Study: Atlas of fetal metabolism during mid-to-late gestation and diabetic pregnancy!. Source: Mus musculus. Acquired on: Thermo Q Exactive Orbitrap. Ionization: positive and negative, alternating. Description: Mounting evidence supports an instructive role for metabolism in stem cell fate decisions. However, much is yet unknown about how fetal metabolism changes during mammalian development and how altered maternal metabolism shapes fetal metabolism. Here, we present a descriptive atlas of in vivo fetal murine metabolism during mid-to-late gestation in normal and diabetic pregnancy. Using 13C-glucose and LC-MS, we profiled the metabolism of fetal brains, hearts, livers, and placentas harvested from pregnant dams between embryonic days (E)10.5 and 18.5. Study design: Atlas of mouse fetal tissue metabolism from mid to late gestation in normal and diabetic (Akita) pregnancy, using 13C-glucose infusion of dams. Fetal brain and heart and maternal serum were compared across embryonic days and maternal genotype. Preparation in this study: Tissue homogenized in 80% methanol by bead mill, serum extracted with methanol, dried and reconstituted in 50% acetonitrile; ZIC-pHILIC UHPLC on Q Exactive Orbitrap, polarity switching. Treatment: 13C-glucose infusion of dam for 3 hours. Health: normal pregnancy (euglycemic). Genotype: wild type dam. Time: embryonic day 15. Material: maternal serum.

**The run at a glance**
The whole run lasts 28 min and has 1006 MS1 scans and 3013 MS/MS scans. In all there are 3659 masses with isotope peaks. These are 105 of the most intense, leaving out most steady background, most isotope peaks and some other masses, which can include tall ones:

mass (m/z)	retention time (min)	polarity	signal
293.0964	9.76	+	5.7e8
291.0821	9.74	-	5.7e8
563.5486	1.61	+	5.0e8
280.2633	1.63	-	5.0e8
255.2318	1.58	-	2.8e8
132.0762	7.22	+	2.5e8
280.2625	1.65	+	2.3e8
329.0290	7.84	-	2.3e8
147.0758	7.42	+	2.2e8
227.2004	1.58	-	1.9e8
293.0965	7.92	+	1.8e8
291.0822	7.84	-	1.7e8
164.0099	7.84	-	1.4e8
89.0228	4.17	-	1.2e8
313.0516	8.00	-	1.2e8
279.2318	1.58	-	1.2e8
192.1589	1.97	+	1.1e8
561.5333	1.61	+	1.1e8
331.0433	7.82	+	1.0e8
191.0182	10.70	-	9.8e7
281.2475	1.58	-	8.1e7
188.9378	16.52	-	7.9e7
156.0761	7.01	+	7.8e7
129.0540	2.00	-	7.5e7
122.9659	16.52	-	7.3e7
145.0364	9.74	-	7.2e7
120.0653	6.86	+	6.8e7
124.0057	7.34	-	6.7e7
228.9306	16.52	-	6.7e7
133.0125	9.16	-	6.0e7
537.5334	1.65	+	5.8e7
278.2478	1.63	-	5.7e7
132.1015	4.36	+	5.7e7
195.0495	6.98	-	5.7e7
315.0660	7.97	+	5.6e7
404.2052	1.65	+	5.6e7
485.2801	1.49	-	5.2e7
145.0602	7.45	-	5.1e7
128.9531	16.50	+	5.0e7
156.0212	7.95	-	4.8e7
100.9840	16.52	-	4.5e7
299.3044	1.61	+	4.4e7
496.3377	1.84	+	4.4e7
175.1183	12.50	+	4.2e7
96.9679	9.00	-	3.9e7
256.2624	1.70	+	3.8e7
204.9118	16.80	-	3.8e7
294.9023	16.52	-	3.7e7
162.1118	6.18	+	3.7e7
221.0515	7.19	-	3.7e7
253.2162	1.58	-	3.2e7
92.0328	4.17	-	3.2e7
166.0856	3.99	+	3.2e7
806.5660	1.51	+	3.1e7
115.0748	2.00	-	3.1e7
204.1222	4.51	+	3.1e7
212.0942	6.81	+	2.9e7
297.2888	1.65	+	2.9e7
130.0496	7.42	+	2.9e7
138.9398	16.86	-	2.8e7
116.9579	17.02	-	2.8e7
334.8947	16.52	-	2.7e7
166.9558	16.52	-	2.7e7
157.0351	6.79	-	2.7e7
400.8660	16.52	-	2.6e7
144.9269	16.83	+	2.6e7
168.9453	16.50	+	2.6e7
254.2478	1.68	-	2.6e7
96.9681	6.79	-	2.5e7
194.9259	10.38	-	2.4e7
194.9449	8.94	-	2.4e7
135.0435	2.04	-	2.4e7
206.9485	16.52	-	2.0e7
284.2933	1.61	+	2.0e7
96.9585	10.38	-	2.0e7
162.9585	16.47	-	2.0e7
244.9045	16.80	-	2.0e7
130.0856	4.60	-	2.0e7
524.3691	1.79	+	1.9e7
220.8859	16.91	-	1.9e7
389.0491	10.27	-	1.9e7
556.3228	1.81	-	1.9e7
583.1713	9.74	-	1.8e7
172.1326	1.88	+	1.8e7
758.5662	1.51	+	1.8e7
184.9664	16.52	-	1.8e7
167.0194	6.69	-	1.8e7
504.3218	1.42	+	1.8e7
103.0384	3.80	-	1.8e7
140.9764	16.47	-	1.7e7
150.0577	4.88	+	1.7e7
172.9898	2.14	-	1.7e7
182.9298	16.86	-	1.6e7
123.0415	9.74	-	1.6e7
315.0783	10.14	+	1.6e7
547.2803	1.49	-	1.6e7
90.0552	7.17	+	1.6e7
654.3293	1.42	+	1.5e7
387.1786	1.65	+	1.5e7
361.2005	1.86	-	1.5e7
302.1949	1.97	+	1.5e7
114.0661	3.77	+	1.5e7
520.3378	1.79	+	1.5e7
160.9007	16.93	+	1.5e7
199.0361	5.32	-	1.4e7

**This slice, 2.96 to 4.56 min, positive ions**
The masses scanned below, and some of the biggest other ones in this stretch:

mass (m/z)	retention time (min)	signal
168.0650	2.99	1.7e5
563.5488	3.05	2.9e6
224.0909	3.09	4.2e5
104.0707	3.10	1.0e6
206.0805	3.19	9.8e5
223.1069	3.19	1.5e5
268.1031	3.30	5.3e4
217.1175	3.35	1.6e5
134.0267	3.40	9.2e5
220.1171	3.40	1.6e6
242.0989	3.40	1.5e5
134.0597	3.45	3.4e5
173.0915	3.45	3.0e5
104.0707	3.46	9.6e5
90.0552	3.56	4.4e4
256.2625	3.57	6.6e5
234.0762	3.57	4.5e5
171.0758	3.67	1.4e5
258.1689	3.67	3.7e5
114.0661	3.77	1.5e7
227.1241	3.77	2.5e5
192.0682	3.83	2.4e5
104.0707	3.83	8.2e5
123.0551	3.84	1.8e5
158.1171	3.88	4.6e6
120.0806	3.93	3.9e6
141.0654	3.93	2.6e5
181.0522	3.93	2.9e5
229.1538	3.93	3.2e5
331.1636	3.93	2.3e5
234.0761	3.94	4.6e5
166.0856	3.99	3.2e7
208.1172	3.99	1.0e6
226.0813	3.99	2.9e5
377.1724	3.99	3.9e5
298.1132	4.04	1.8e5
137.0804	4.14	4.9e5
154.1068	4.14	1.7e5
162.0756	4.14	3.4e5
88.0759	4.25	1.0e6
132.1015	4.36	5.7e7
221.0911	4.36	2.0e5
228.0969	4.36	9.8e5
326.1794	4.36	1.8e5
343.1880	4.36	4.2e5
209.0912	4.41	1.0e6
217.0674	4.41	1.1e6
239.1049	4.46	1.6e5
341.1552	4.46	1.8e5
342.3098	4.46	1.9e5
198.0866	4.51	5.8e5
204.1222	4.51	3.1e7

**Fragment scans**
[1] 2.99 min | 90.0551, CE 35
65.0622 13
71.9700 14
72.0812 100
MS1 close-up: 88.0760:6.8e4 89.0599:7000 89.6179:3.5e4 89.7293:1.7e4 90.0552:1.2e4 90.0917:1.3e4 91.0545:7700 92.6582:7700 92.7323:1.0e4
Tentative composition C3H8NO2+. Possibly formed in the source. Much of the strong signal is not assigned to this ion. The spectrum may be mixed.

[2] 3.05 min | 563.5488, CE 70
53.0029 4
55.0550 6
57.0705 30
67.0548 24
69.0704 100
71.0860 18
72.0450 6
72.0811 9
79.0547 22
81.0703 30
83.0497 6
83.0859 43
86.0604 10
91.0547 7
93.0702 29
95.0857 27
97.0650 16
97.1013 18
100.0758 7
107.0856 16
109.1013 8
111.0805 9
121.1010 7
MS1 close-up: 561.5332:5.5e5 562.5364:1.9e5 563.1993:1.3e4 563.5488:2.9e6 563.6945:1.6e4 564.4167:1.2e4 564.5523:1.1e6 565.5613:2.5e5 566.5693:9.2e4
Tentatively the lipid FA 18:1 amide (C18H35NO, [2M+H]+). This ion alone may not settle the call.
Fragment ions: 121.1010 C9H13+ | 111.0805 C7H11O+ | 109.1013 C8H13+ | 107.0856 C8H11+ | 100.0758 C5H10NO+ | 97.1013 C7H13+ | 97.0650 C6H9O+ | 95.0857 C7H11+ | 93.0702 C7H9+ | 91.0547 C7H7+ | 86.0604 C4H8NO+ | 83.0859 C6H11+ | 83.0497 C5H7O+ | 81.0703 C6H9+ | 79.0547 C6H7+ | 72.0811 C4H10N+ | 72.0450 C3H6NO+ | 71.0860 C5H11+ | 69.0704 C5H9+ | 67.0548 C5H7+ | 57.0705 C4H9+ | 55.0550 C4H7+ | 53.0029 C3HO+

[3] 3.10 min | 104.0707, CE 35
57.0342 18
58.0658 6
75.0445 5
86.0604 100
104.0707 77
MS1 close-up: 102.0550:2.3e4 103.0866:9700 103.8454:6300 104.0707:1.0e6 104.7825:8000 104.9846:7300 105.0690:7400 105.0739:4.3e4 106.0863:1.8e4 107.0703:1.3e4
Tentatively 3-aminoisobutanoic acid, CC(CN)C(=O)O or a related isomer (C4H9NO2, [M+H]+).
Fragment ions: 104.0707 C4H10NO2+ (precursor) | 86.0604 C4H8NO+ loss of H2O | 75.0445 C3H7O2+ loss of CH3N | 58.0658 C3H8N+ loss of CH2O2 | 57.0342 C3H5O+ loss of CH5NO
Candidates for C4H9NO2 [M+H]+, with the chance of each: 3-aminoisobutanoic acid, CC(CN)C(=O)O (0.40) | other (0.60)

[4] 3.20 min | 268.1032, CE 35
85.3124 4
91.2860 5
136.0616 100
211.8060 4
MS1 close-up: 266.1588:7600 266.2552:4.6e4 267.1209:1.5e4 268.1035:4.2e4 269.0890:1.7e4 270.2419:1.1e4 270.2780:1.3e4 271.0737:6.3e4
The ion is C10H14N5O4+. A better scan would help confirm this.
Fragment ions: 136.0616 C5H6N5+
Candidates for C10H13N5O4 [M+H]+, with the chance of each: Adenosine, Nc1ncnc2c1ncn2C1OC(CO)C(O)C1O (0.25) | 2-(6-aminopurin-9-yl)-5-methoxyoxolane-3,4-diol, COC1OC(n2cnc3c(N)ncnc32)C(O)C1O (0.04) | 2-(hydroxymethyl)-5-(2-imino-1H-purin-9-yl)oxolane-3,4-diol, N=c1nc2c(c[nH]1)ncn2C1OC(CO)C(O)C1O (0.04) | other (0.67)

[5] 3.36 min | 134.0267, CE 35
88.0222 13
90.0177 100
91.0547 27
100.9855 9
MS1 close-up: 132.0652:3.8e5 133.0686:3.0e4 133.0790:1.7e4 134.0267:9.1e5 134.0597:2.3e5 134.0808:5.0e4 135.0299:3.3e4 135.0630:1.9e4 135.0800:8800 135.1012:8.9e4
Tentative composition C4H8NO2S+. Much of the strong signal is not assigned to this ion.

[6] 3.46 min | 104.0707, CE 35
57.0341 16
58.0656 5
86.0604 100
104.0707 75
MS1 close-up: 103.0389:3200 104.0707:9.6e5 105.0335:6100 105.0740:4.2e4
Tentatively 3-aminoisobutanoic acid, CC(CN)C(=O)O or a related isomer (C4H9NO2, [M+H]+).
Fragment ions: 104.0707 C4H10NO2+ (precursor) | 86.0604 C4H8NO+ loss of H2O | 58.0656 C3H8N+ loss of CH2O2 | 57.0341 C3H5O+ loss of CH5NO
Candidates for C4H9NO2 [M+H]+, with the chance of each: 3-aminoisobutanoic acid, CC(CN)C(=O)O (0.40) | other (0.60)

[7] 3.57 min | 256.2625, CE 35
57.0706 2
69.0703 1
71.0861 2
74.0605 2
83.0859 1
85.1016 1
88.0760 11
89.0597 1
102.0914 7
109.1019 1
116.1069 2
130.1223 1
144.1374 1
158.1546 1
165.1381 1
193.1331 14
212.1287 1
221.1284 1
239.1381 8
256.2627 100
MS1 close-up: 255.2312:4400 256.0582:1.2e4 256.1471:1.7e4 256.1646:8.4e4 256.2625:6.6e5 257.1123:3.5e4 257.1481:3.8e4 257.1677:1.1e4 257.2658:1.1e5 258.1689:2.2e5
Likely Palmitamide, CCCCCCCCCCCCCCCC(N)=O or a close isomer (C16H33NO, [M+H]+).
Fragment ions: 256.2627 C16H34NO+ (precursor) | 158.1546 C9H20NO+ loss of C7H14 | 144.1374 C8H18NO+ | 130.1223 C7H16NO+ | 116.1069 C6H14NO+ | 109.1019 C8H13+ | 102.0914 C5H12NO+ | 88.0760 C4H10NO+ | 85.1016 C6H13+ | 83.0859 C6H11+ | 74.0605 C3H8NO+ | 71.0861 C5H11+ | 69.0703 C5H9+ | 57.0706 C4H9+

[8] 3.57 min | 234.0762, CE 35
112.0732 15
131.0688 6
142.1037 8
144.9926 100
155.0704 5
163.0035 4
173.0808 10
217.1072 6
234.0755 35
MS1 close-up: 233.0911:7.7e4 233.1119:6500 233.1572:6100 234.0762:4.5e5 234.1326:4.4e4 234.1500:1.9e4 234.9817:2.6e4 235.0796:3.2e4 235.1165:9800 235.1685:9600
[M+Na]+ of C7H17NO4S; best candidate, uncertain: C[N+](C)(CCO)CCCS(=O)(=O)[O-]. Class: Organic sulfonic acids and derivatives.
Fragment ions: 234.0755 C7H17NNaO4S+ (precursor) | 163.0035 C3H8NaO4S+ loss of C4H9N | 144.9926 C3H6NaO3S+ loss of C4H11NO | 112.0732 C4H11NNaO+
Candidates for C7H17NO4S [M+Na]+, with the chance of each: C[N+](C)(CCO)CCCS(=O)(=O)[O-] (0.57) | other (0.43)

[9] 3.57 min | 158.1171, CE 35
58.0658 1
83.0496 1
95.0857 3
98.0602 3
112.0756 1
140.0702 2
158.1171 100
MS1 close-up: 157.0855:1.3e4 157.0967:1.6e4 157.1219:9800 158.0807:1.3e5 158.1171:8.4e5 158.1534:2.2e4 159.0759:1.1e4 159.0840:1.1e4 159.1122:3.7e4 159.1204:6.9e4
Ion C8H16NO2+, likely [M+H]+ of C8H15NO2; structure open.
Fragment ions: 158.1171 C8H16NO2+ (precursor) | 112.0756 C6H10NO+ loss of C2H6O | 98.0602 C5H8NO+ loss of C3H8O | 95.0857 C7H11+ loss of CH5NO2 | 83.0496 C5H7O+ loss of C3H9NO | 58.0658 C3H8N+

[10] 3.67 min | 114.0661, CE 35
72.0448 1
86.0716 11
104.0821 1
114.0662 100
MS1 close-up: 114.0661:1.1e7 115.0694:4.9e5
[M+H]+ of C4H7N3O, probably Creatinine, CN1CC(=O)NC1=N.
Fragment ions: 114.0662 C4H8N3O+ (precursor) | 86.0716 C3H8N3+ loss of CO | 72.0448 C3H6NO+ loss of CH2N2
Candidates, with the chance of each: Creatinine, CN1CC(=O)NC1=N as [M+H]+ (0.71) | Creatine, CN(CC(=O)O)C(=N)N as [M+H-H2O]+ (0.05) | other (0.24)

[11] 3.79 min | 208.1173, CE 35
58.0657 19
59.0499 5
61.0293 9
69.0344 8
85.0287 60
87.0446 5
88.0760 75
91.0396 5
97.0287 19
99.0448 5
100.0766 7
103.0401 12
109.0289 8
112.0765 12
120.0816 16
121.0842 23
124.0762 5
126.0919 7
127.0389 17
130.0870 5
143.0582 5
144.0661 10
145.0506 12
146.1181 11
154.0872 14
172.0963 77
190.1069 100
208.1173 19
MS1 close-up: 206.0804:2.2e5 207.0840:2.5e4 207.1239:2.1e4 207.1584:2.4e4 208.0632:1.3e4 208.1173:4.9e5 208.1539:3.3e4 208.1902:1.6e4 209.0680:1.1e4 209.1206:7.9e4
Ion C8H18NO5+, likely [M+H]+ of C8H17NO5; structure open.
Fragment ions: 208.1173 C8H18NO5+ (precursor) | 190.1069 C8H16NO4+ loss of H2O | 172.0963 C8H14NO3+ loss of 2 H2O | 146.1181 C7H16NO2+ loss of CH2O3 | 144.0661 C6H10NO3+ | 130.0870 C6H12NO2+ loss of C2H6O3 | 127.0389 C6H7O3+ | 126.0919 C7H12NO+ | 124.0762 C7H10NO+ | 112.0765 C6H10NO+ | 109.0289 C6H5O2+ | 99.0448 C5H7O2+ | 97.0287 C5H5O2+ | 91.0396 C3H7O3+ | 88.0760 C4H10NO+ | 87.0446 C4H7O2+ | 85.0287 C4H5O2+ | 69.0344 C4H5O+ | 61.0293 C2H5O2+ | 59.0499 C3H7O+ | 58.0657 C3H8N+
Candidates for C8H17NO5 [M+H]+, with the chance of each: 2-(ethylamino)-6-(hydroxymethyl)oxane-3,4,5-triol, CCNC1OC(CO)C(O)C(O)C1O (0.15) | 3-(ethylamino)-6-(hydroxymethyl)oxane-2,4,5-triol, CCNC1C(O)OC(CO)C(O)C1O (0.09) | 2-(ethylamino)-3,4,5,6-tetrahydroxyhexanal, CCNC(C=O)C(O)C(O)C(O)CO (0.05) | other (0.71)

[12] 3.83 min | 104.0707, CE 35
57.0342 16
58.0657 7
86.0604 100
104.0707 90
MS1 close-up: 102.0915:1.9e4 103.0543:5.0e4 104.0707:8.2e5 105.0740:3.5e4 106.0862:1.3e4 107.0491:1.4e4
Tentatively 3-aminoisobutanoic acid, CC(CN)C(=O)O or a related isomer (C4H9NO2, [M+H]+).
Fragment ions: 104.0707 C4H10NO2+ (precursor) | 86.0604 C4H8NO+ loss of H2O | 58.0657 C3H8N+ loss of CH2O2 | 57.0342 C3H5O+ loss of CH5NO
Candidates for C4H9NO2 [M+H]+, with the chance of each: 3-aminoisobutanoic acid, CC(CN)C(=O)O (0.40) | other (0.60)

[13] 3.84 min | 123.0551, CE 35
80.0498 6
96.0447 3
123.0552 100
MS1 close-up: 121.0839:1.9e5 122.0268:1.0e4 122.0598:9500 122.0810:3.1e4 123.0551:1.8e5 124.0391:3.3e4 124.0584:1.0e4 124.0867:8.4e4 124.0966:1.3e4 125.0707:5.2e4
[M+H]+ of C6H6N2O, probably Nicotinamide, NC(=O)c1cccnc1.
Fragment ions: 123.0552 C6H7N2O+ (precursor) | 96.0447 C5H6NO+ loss of HCN | 80.0498 C5H6N+ loss of HNCO
Candidates for C6H6N2O [M+H]+, with the chance of each: Nicotinamide, NC(=O)c1cccnc1 (0.88) | Isonicotinamide, NC(=O)c1ccncc1 (0.08) | other (0.04)

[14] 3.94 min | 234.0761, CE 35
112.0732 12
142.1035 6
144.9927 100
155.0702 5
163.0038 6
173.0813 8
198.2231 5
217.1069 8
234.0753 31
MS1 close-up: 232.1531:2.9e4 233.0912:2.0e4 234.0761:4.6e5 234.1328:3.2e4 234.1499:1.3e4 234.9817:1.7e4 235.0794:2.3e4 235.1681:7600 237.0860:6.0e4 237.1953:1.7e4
[M+Na]+ of C7H17NO4S; best candidate, uncertain: C[N+](C)(CCO)CCCS(=O)(=O)[O-].
Fragment ions: 234.0753 C7H17NNaO4S+ (precursor) | 163.0038 C3H8NaO4S+ loss of C4H9N | 144.9927 C3H6NaO3S+ loss of C4H11NO | 112.0732 C4H11NNaO+
Candidates for C7H17NO4S [M+Na]+, with the chance of each: C[N+](C)(CCO)CCCS(=O)(=O)[O-] (0.58) | other (0.42)

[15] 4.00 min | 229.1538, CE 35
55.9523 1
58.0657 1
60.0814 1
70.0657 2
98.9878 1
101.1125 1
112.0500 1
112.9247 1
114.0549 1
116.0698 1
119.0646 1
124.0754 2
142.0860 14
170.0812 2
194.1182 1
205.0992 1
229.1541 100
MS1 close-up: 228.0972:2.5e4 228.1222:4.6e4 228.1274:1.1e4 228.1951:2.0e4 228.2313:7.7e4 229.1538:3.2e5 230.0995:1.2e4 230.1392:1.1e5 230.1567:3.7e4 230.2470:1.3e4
[M]+ of C11H21N2O3; best candidate, uncertain: Tmap, CC(C(=O)N1CCCC1C(=O)[O-])[N+](C)(C)C.
Fragment ions: 229.1541 C11H21N2O3+ (precursor) | 194.1182 C11H16NO2+ loss of H2O + NH3 | 170.0812 C8H12NO3+ loss of C3H9N | 142.0860 C7H12NO2+ loss of C4H9NO | 124.0754 C7H10NO+ | 116.0698 C5H10NO2+ | 114.0549 C5H8NO2+ | 70.0657 C4H8N+ | 60.0814 C3H10N+ | 58.0657 C3H8N+
Candidates for C11H20N2O3 [M]+, with the chance of each: Tmap, CC(C(=O)N1CCCC1C(=O)[O-])[N+](C)(C)C (0.69) | other (0.31)

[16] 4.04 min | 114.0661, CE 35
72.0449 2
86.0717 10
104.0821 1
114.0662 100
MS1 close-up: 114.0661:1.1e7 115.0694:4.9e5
[M+H]+ of C4H7N3O, probably Creatinine, CN1CC(=O)NC1=N.
Fragment ions: 114.0662 C4H8N3O+ (precursor) | 86.0717 C3H8N3+ loss of CO | 72.0449 C3H6NO+ loss of CH2N2
Candidates, with the chance of each: Creatinine, CN1CC(=O)NC1=N as [M+H]+ (0.71) | Creatine, CN(CC(=O)O)C(=N)N as [M+H-H2O]+ (0.05) | other (0.24)

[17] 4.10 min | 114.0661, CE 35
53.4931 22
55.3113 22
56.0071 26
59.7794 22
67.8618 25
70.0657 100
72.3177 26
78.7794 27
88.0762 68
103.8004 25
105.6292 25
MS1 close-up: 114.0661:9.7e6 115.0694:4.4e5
The ion is C4H8N3O+. A better scan would help confirm this. Much of the strong signal is not assigned to this ion.

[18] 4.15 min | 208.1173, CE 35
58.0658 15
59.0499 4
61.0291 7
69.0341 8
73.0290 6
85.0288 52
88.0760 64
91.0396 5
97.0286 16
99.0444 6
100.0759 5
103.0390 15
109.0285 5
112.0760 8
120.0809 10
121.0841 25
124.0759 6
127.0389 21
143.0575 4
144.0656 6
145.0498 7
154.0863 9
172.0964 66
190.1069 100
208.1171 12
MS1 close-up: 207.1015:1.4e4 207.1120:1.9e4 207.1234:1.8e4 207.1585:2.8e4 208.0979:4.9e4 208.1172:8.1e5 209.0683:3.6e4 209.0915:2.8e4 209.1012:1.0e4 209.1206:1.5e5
Ion C8H18NO5+, likely [M+H]+ of C8H17NO5; structure open.
Fragment ions: 208.1171 C8H18NO5+ (precursor) | 190.1069 C8H16NO4+ loss of H2O | 172.0964 C8H14NO3+ loss of 2 H2O | 154.0863 C8H12NO2+ loss of 3 H2O | 145.0498 C6H9O4+ | 144.0656 C6H10NO3+ | 127.0389 C6H7O3+ | 124.0759 C7H10NO+ | 112.0760 C6H10NO+ | 109.0285 C6H5O2+ | 103.0390 C4H7O3+ | 100.0759 C5H10NO+ | 99.0444 C5H7O2+ | 97.0286 C5H5O2+ | 91.0396 C3H7O3+ | 88.0760 C4H10NO+ | 85.0288 C4H5O2+ | 73.0290 C3H5O2+ | 69.0341 C4H5O+ | 61.0291 C2H5O2+ | 59.0499 C3H7O+ | 58.0658 C3H8N+
Candidates for C8H17NO5 [M+H]+, with the chance of each: 2-(ethylamino)-6-(hydroxymethyl)oxane-3,4,5-triol, CCNC1OC(CO)C(O)C(O)C1O (0.15) | 3-(ethylamino)-6-(hydroxymethyl)oxane-2,4,5-triol, CCNC1C(O)OC(CO)C(O)C1O (0.09) | 2-(ethylamino)-3,4,5,6-tetrahydroxyhexanal, CCNC(C=O)C(O)C(O)C(O)CO (0.05) | other (0.71)

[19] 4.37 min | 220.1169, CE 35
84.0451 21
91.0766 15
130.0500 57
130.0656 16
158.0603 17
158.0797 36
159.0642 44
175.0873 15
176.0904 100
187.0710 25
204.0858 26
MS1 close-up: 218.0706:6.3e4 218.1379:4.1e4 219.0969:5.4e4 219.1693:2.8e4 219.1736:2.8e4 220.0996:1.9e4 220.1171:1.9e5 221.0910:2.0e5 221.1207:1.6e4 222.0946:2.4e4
The ion is C9H18NO5+. A better scan would help confirm this.

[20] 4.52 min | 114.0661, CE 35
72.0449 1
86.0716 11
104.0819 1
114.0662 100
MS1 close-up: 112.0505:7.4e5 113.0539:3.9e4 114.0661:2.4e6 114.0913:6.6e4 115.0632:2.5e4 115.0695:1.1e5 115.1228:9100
[M+H]+ of C4H7N3O, probably Creatinine, CN1CC(=O)NC1=N.
Fragment ions: 114.0662 C4H8N3O+ (precursor) | 86.0716 C3H8N3+ loss of CO | 72.0449 C3H6NO+ loss of CH2N2
Candidates, with the chance of each: Creatinine, CN1CC(=O)NC1=N as [M+H]+ (0.71) | Creatine, CN(CC(=O)O)C(=N)N as [M+H-H2O]+ (0.05) | other (0.24)

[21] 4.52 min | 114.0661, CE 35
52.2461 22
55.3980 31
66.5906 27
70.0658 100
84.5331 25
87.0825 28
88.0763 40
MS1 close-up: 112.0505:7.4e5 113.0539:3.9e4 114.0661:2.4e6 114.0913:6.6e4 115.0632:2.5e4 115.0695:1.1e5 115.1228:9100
Tentative composition C4H8N3O+. Much of the strong signal is not assigned to this ion.

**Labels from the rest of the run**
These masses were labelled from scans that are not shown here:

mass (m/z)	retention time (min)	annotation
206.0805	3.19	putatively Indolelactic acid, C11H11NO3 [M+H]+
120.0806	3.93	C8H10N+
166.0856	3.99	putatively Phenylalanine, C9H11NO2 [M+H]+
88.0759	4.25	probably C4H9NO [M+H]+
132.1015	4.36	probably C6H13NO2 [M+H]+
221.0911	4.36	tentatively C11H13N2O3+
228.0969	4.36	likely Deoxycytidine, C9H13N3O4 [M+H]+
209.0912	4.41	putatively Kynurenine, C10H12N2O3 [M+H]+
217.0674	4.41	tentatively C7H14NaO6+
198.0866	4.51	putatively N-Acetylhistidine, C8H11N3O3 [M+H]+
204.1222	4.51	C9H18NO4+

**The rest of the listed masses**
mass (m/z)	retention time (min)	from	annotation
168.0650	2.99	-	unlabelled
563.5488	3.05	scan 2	tentatively FA 18:1 amide, C18H35NO [2M+H]+, usually a lab contaminant
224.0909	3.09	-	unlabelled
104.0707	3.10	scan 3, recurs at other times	tentatively 3-aminoisobutanoic acid or an isomer, C4H9NO2 [M+H]+ (perhaps background, or a peak's tail)
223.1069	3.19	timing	probably [M+NH4]+ of the molecule that gives 206.0805 (putatively Indolelactic acid)
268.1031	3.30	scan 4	probably C10H14N5O4+
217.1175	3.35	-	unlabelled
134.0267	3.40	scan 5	tentatively C4H8NO2S+ (the spectrum may be mixed)
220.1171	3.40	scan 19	probably C9H18NO5+
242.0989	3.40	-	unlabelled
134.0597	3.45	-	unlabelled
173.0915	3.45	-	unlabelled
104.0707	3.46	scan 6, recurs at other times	tentatively 3-aminoisobutanoic acid or an isomer, C4H9NO2 [M+H]+ (perhaps background, or a peak's tail)
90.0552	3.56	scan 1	tentatively C3H8NO2+ (the spectrum may be mixed)
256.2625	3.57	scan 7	likely Palmitamide or an isomer, C16H33NO [M+H]+, usually a lab contaminant
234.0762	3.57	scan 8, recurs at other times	tentatively C[N+](C)(CCO)CCCS(=O)(=O)[O-], C7H17NO4S [M+Na]+, usually a lab contaminant (perhaps background, or a peak's tail)
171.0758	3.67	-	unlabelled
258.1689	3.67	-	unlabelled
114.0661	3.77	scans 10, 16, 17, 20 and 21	likely Creatinine, C4H7N3O [M+H]+
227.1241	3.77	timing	probably [2M+H]+ of the molecule that gives 114.0661 (likely Creatinine)
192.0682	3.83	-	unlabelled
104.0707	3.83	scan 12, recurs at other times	tentatively 3-aminoisobutanoic acid or an isomer, C4H9NO2 [M+H]+ (perhaps background, or a peak's tail)
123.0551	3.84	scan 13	likely Nicotinamide, C6H6N2O [M+H]+
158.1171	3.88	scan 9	probably C8H15NO2 [M+H]+
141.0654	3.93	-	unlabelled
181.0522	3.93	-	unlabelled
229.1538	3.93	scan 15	tentatively Tmap, C11H21N2O3 [M]+
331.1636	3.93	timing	probably [2M+H]+ of the molecule that gives 166.0856 (putatively Phenylalanine)
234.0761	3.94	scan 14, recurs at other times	tentatively C[N+](C)(CCO)CCCS(=O)(=O)[O-], C7H17NO4S [M+Na]+, usually a lab contaminant (perhaps background, or a peak's tail)
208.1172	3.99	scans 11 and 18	probably C8H17NO5 [M+H]+
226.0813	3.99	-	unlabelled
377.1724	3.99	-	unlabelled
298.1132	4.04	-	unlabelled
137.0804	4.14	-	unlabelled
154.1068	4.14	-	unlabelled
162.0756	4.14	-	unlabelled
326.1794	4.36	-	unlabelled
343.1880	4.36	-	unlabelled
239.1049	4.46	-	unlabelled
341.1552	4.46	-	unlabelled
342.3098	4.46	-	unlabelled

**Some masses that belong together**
- At 3.19 min, 2 masses probably come from one molecule, putatively Indolelactic acid (C11H11NO3): 206.0805 [M+H]+ and 223.1069 [M+NH4]+.
- At 3.77 min, 2 masses probably come from one molecule, likely Creatinine (C4H7N3O): 114.0661 [M+H]+ and 227.1241 [2M+H]+.
- At 3.99 min, 2 masses probably come from one molecule, putatively Phenylalanine (C9H11NO2): 166.0856 [M+H]+ and 331.1636 [2M+H]+.